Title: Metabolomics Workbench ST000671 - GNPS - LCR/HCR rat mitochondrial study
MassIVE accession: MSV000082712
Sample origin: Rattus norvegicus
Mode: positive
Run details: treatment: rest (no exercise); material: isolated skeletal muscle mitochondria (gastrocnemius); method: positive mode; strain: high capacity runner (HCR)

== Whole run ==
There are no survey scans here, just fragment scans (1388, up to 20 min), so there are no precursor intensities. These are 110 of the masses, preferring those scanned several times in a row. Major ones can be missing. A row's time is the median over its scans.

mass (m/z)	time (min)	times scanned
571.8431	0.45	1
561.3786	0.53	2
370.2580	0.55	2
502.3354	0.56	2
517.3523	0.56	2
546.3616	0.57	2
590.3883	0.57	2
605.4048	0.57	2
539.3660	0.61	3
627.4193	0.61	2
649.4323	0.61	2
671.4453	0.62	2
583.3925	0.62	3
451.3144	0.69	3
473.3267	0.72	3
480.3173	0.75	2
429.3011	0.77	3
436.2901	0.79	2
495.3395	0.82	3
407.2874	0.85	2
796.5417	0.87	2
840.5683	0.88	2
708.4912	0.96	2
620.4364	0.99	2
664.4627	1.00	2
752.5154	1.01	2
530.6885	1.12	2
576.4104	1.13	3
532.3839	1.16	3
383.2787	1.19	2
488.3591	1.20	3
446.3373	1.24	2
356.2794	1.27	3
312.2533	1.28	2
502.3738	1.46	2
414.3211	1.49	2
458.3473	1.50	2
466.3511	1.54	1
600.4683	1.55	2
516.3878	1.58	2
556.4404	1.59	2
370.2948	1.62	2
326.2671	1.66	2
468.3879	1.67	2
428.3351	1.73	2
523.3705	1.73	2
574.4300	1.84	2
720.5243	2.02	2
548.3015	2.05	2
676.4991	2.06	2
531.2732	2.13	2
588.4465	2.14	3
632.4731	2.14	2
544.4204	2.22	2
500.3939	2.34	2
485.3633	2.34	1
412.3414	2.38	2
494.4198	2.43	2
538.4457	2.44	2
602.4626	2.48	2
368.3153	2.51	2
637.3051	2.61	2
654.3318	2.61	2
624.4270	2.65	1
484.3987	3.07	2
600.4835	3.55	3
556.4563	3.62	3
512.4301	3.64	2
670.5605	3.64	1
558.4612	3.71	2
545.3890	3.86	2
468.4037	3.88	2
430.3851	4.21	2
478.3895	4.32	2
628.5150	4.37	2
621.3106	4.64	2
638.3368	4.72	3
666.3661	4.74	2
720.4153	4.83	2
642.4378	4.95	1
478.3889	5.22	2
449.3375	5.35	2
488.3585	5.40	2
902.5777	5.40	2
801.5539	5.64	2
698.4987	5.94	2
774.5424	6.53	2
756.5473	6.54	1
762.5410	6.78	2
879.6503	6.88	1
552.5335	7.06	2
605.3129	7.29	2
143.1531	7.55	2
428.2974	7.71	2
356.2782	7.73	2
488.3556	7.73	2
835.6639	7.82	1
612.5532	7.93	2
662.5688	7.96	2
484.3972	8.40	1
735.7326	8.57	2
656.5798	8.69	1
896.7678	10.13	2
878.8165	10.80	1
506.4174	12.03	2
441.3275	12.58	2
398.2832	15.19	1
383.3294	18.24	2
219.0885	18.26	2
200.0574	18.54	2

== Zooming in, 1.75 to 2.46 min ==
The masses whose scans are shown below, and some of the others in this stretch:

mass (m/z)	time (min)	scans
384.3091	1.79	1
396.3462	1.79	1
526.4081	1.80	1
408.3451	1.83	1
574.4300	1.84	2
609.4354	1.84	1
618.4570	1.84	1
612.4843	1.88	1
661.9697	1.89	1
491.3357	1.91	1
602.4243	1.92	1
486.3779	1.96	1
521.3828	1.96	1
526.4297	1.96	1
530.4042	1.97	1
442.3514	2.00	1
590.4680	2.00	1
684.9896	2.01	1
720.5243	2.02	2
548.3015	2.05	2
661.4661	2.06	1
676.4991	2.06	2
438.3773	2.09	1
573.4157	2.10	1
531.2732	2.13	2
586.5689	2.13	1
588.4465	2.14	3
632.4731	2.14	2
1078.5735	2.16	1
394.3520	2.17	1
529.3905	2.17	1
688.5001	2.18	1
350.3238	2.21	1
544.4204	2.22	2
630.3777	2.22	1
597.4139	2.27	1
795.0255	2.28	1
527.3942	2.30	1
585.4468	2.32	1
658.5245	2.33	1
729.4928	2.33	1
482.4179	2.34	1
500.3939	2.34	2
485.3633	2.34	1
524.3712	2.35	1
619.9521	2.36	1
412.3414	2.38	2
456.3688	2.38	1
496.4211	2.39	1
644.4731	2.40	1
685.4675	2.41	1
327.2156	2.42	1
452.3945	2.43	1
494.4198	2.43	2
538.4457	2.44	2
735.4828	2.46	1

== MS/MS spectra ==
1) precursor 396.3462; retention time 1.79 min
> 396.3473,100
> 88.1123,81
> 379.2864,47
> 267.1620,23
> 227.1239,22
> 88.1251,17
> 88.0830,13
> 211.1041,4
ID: Tentative composition C24H46NO3+.

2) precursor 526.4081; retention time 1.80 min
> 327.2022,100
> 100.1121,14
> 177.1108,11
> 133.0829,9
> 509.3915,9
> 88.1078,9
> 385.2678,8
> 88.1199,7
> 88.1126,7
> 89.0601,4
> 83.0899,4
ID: Low-mass fragments fit 100.1121 C6H14N+, 88.1126 C5H14N+. Ranked ion formulas (unconfirmed): C30H56NO6+ 0.33.

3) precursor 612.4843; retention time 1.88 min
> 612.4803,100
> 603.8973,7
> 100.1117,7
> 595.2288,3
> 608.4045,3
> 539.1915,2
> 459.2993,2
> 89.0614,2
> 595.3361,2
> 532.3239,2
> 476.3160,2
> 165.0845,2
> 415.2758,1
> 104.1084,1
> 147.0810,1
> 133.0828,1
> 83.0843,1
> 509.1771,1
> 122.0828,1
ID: Low-mass fragments fit 100.1117 C6H14N+, 83.0843 C6H11+.

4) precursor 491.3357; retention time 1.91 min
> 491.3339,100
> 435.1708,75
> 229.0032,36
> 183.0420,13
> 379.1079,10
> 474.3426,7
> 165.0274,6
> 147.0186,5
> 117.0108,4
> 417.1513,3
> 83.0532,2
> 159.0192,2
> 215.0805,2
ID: Composition C27H48NaO6+; not identified further. Another ion of the same compound would help confirm this. Much of the strong signal is not assigned to this ion.

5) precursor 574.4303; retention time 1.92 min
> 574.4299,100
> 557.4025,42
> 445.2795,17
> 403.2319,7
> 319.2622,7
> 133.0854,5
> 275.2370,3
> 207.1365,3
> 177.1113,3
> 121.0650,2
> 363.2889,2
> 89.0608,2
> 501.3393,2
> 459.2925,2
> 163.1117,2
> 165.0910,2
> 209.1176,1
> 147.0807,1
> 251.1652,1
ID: Likely formula C31H56O8 ([M+NH4]+, ion C31H60NO8+). Likely class: Benzene and substituted derivatives.
Peaks:
  m/z 574.4299 C31H60NO8+ precursor
  m/z 557.4025 C31H57O8+
  m/z 501.3393 C27H49O8+
  m/z 445.2795 C23H41O8+
  m/z 403.2319 C20H35O8+
  m/z 275.2370 C19H31O+
  m/z 207.1365 C13H19O2+
  m/z 121.0650 C8H9O+

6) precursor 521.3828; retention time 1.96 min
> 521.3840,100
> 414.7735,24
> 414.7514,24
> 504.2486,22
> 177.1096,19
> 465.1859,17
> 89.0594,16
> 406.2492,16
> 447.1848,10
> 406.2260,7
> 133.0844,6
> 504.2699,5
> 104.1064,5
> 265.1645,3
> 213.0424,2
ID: Low-mass fragments fit 104.1064 C5H14NO+, 89.0594 C4H9O2+.

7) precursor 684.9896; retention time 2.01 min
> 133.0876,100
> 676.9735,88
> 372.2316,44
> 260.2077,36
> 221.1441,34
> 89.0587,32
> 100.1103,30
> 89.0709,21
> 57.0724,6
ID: Low-mass fragments fit 89.0709 C3H9N2O+, 89.0587 C4H9O2+.

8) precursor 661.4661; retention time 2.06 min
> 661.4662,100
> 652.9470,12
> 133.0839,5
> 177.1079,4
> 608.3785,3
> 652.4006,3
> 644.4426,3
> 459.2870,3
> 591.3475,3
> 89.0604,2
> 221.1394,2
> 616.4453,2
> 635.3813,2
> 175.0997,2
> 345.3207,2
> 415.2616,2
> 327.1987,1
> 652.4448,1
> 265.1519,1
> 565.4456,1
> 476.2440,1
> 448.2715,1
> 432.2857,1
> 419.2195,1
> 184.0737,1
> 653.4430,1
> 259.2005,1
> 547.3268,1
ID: Losses from the precursor: NH3 to 644.4426, CH3NO to 616.4453. Low-mass fragments fit 89.0604 C4H9O2+.

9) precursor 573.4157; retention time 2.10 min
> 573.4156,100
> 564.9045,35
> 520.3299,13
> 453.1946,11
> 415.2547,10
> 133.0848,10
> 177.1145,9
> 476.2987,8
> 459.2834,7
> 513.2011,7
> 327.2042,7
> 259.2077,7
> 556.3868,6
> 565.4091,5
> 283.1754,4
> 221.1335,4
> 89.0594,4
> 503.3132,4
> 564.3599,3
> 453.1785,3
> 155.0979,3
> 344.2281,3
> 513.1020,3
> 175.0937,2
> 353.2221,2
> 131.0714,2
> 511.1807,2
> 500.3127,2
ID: Losses from the precursor: NH3 to 556.3868. Low-mass fragments fit 89.0594 C4H9O2+.

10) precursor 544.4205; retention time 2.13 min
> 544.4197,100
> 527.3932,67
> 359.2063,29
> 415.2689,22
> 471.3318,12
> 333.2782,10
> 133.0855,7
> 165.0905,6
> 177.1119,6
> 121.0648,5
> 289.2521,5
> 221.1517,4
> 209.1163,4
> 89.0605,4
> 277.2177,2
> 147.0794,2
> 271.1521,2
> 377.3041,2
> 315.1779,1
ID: Likely formula C30H54O7 ([M+NH4]+, ion C30H58NO7+). Likely class: Benzene and substituted derivatives.
Chance of each structure for C30H54O7 [M+NH4]+:
  CC(C)(C)CC(C)(C)c1ccc(OCCOCCOCCOCCOCCOCCO)c(C(C)(C)C)c1 (in silico): 0.11
  none of these: 0.89
Peaks:
  m/z 544.4197 C30H58NO7+ precursor
  m/z 527.3932 C30H55O7+
  m/z 471.3318 C26H47O7+
  m/z 415.2689 C22H39O7+
  m/z 359.2063 C18H31O7+
  m/z 289.2521 C20H33O+
  m/z 221.1517 C14H21O2+
  m/z 209.1163 C12H17O3+
  m/z 165.0905 C10H13O2+
  m/z 121.0648 C8H9O+

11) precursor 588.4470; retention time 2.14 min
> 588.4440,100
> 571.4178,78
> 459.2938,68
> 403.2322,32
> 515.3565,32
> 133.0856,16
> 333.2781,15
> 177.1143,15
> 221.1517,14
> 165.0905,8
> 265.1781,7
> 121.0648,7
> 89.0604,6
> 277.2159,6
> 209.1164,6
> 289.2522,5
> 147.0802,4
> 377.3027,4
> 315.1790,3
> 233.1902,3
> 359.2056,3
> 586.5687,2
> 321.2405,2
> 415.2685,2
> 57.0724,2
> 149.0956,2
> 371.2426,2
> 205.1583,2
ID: Likely formula C32H58O8 ([M+NH4]+, ion C32H62NO8+). Likely class: Benzene and substituted derivatives.
Peaks:
  m/z 588.4440 C32H62NO8+ precursor
  m/z 571.4178 C32H59O8+
  m/z 515.3565 C28H51O8+
  m/z 459.2938 C24H43O8+
  m/z 403.2322 C20H35O8+
  m/z 315.1790 C16H27O6+
  m/z 289.2522 C20H33O+
  m/z 277.2159 C18H29O2+
  m/z 265.1781 C16H25O3+
  m/z 221.1517 C14H21O2+
  m/z 209.1164 C12H17O3+
  m/z 165.0905 C10H13O2+
  m/z 147.0802 C10H11O+
  m/z 121.0648 C8H9O+

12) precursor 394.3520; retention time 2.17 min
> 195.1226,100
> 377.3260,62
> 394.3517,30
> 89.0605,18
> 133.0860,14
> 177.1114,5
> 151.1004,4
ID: Likely formula C21H44O5 ([M+NH4]+, ion C21H48NO5+). Likely class: Organooxygen compounds.
Chance of each structure for C21H44O5 [M+NH4]+:
  2-[2-[2-(2-tridecoxyethoxy)ethoxy]ethoxy]ethanol, CCCCCCCCCCCCCOCCOCCOCCOCCO: 0.26
  2-[2-[2-[2-(11-methyldodecoxy)ethoxy]ethoxy]ethoxy]ethanol, CC(C)CCCCCCCCCCOCCOCCOCCOCCO: 0.03
  none of these: 0.71
Peaks:
  m/z 394.3517 C21H48NO5+ precursor
  m/z 377.3260 C21H45O5+
  m/z 195.1226 C8H19O5+

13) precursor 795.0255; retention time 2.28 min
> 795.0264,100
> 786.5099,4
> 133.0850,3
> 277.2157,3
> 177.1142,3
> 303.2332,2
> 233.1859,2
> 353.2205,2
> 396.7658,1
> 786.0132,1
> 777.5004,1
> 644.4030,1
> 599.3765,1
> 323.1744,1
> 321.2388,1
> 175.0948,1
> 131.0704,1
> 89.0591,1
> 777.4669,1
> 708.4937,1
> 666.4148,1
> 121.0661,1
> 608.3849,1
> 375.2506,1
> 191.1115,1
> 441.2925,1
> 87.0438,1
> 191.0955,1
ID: Low-mass fragments fit 89.0591 C4H9O2+, 87.0438 C4H7O2+.

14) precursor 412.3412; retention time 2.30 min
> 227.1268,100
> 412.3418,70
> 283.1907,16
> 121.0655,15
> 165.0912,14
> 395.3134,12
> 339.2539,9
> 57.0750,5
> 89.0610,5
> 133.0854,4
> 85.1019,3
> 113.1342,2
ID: Composition C24H46NO4+; not identified further.
Peaks:
  m/z 412.3418 C24H46NO4+ precursor
  m/z 395.3134 C24H43O4+
  m/z 339.2539 C20H35O4+
  m/z 283.1907 C16H27O4+
  m/z 227.1268 C12H19O4+
  m/z 165.0912 C10H13O2+
  m/z 121.0655 C8H9O+

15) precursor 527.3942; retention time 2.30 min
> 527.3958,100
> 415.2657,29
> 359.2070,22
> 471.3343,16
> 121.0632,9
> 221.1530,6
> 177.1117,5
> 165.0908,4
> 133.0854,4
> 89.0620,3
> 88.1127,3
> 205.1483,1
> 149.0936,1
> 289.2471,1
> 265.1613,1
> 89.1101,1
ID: Composition C30H55O7+; not identified further. Another ion of the same compound would help confirm this.
Peaks:
  m/z 527.3958 C30H55O7+ precursor
  m/z 471.3343 C26H47O7+
  m/z 415.2657 C22H39O7+
  m/z 359.2070 C18H31O7+
  m/z 221.1530 C14H21O2+
  m/z 165.0908 C10H13O2+

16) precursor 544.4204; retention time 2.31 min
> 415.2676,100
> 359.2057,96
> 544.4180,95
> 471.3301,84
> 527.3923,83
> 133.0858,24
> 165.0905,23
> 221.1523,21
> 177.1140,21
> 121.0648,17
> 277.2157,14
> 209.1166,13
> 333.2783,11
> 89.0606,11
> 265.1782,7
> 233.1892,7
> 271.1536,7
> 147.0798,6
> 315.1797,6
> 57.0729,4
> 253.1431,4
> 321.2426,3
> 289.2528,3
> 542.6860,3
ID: Composition C30H58NO7+; not identified further. Likely class: Benzene and substituted derivatives.
Peaks:
  m/z 544.4180 C30H58NO7+ precursor
  m/z 527.3923 C30H55O7+
  m/z 471.3301 C26H47O7+
  m/z 415.2676 C22H39O7+
  m/z 359.2057 C18H31O7+
  m/z 315.1797 C16H27O6+
  m/z 277.2157 C18H29O2+
  m/z 271.1536 C14H23O5+
  m/z 265.1782 C16H25O3+
  m/z 233.1892 C16H25O+
  m/z 221.1523 C14H21O2+
  m/z 209.1166 C12H17O3+
  m/z 165.0905 C10H13O2+
  m/z 147.0798 C10H11O+
  m/z 121.0648 C8H9O+

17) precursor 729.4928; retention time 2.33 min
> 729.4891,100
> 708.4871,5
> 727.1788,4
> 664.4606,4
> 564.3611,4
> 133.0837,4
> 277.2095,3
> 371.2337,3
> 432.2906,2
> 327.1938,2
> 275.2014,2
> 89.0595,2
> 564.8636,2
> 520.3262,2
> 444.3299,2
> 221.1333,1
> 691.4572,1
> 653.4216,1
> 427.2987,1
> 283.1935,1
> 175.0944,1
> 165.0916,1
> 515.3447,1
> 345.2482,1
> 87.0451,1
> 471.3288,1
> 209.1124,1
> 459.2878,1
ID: Low-mass fragments fit 89.0595 C4H9O2+, 87.0451 C4H7O2+.

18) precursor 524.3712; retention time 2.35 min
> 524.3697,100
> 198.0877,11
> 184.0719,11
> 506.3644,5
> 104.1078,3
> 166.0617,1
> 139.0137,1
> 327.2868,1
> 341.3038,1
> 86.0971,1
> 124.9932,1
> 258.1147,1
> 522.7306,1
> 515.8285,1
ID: LPC 18:0, C26H54NO7P, [M+H]+; lysophosphatidylcholine by its class-specific fragments. Branching and the place of the chain on the backbone are not determined.
Peaks:
  m/z 524.3697 C26H55NO7P+ precursor
  m/z 341.3038 C21H41O3+
  m/z 327.2868 C20H39O3+
  m/z 198.0877 C6H17NO4P+
  m/z 184.0719 C5H15NO4P+
  m/z 166.0617 C5H13NO3P+
  m/z 104.1078 C5H14NO+
  m/z 86.0971 C5H12N+

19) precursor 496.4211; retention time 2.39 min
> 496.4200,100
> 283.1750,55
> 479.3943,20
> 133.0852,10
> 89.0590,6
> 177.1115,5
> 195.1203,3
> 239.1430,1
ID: Likely formula C26H54O7 ([M+NH4]+, ion C26H58NO7+). Likely class: Organooxygen compounds.
Peaks:
  m/z 496.4200 C26H58NO7+ precursor
  m/z 479.3943 C26H55O7+
  m/z 283.1750 C12H27O7+

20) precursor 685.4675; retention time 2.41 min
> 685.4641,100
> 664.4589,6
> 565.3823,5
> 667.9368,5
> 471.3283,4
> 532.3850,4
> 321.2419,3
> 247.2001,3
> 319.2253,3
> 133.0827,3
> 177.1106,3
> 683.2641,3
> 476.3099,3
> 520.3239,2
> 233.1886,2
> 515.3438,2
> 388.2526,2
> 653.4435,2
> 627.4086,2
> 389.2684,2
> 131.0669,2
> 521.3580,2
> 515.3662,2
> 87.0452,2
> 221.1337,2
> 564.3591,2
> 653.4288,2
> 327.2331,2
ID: Losses from the precursor: CH4O to 653.4435. Low-mass fragments fit 87.0452 C4H7O2+.

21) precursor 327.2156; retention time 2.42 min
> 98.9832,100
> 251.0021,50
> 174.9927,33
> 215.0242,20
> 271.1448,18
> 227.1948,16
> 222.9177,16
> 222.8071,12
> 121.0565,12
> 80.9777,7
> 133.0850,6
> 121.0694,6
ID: Tentative composition C18H31O5+. This spectrum alone may not be enough to confirm it.

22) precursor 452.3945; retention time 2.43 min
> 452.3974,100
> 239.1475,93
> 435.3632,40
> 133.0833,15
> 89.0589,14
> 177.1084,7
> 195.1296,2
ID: Likely formula C24H50O6 ([M+NH4]+, ion C24H54NO6+). Likely class: Organooxygen compounds.
Chance of each structure for C24H50O6 [M+NH4]+:
  CCCCCCCCCCCCCCOCCOCCOCCOCCOCCO: 0.43
  CCCCCCCCCCCCC(C)OCCOCCOCCOCCOCCO (in silico): 0.05
  none of these: 0.52
Peaks:
  m/z 452.3974 C24H54NO6+ precursor
  m/z 239.1475 C10H23O6+

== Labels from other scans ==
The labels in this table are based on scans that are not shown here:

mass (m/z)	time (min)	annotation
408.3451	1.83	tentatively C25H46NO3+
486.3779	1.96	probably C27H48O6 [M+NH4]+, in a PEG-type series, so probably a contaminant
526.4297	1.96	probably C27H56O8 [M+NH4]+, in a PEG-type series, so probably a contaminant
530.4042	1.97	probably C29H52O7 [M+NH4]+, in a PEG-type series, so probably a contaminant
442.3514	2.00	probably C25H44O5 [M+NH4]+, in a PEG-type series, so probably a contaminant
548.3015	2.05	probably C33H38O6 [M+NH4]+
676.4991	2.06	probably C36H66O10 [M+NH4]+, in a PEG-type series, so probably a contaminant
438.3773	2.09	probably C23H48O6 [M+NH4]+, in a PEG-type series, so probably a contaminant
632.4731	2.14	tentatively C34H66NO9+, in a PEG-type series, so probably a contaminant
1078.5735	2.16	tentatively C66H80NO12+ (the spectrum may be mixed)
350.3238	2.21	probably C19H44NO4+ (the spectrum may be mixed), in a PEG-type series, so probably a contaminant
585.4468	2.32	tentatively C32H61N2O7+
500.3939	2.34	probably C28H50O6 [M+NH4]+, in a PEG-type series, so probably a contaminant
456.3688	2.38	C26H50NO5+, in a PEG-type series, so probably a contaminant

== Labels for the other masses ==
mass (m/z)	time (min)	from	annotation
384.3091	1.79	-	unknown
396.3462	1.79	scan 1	tentatively C24H46NO3+
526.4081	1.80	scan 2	unknown
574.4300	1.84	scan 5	probably C31H56O8 [M+NH4]+, in a PEG-type series, so probably a contaminant
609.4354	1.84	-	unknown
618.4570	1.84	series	probably a PEG-type polymer or detergent, one of a series 44.026 Da apart in neutral mass
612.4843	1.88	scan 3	unknown
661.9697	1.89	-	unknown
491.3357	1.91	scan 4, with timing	probably [M+Na]+ of the molecule that gives 486.3779 (C27H48O6), in a PEG-type series, so probably a contaminant
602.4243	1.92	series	probably a PEG-type polymer or detergent, one of a series 44.026 Da apart in neutral mass
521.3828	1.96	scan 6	unknown
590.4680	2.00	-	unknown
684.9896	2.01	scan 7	unknown
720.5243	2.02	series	probably a PEG-type polymer or detergent, one of a series 44.026 Da apart in neutral mass
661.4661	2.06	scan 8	unknown
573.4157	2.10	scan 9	unknown
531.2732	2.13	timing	probably [M+H]+ of the molecule that gives 548.3015 (C33H38O6)
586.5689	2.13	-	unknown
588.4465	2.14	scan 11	probably C32H58O8 [M+NH4]+, in a PEG-type series, so probably a contaminant
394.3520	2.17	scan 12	probably C21H44O5 [M+NH4]+, in a PEG-type series, so probably a contaminant
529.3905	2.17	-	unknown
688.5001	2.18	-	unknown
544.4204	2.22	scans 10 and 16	probably C30H54O7 [M+NH4]+, in a PEG-type series, so probably a contaminant
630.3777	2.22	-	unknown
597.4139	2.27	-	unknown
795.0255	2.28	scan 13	unknown
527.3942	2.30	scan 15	probably C30H55O7+
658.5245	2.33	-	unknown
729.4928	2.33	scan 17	unknown
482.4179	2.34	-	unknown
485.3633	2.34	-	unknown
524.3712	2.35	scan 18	LPC 18:0, C26H54NO7P [M+H]+
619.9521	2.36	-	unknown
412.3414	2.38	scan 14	C24H46NO4+, in a PEG-type series, so probably a contaminant
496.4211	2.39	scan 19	probably C26H54O7 [M+NH4]+
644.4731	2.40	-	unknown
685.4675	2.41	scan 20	unknown
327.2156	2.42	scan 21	tentatively C18H31O5+
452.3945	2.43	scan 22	probably C24H50O6 [M+NH4]+
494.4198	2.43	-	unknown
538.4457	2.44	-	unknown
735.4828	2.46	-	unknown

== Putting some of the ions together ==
- At 1.96 min, 2 masses probably come from one molecule, C27H48O6, in a PEG-type series, so probably a contaminant: 486.3779 [M+NH4]+ and 491.3357 [M+Na]+.
- At 2.05 min, 2 masses probably come from one molecule, C33H38O6: 548.3015 [M+NH4]+ and 531.2732 [M+H]+.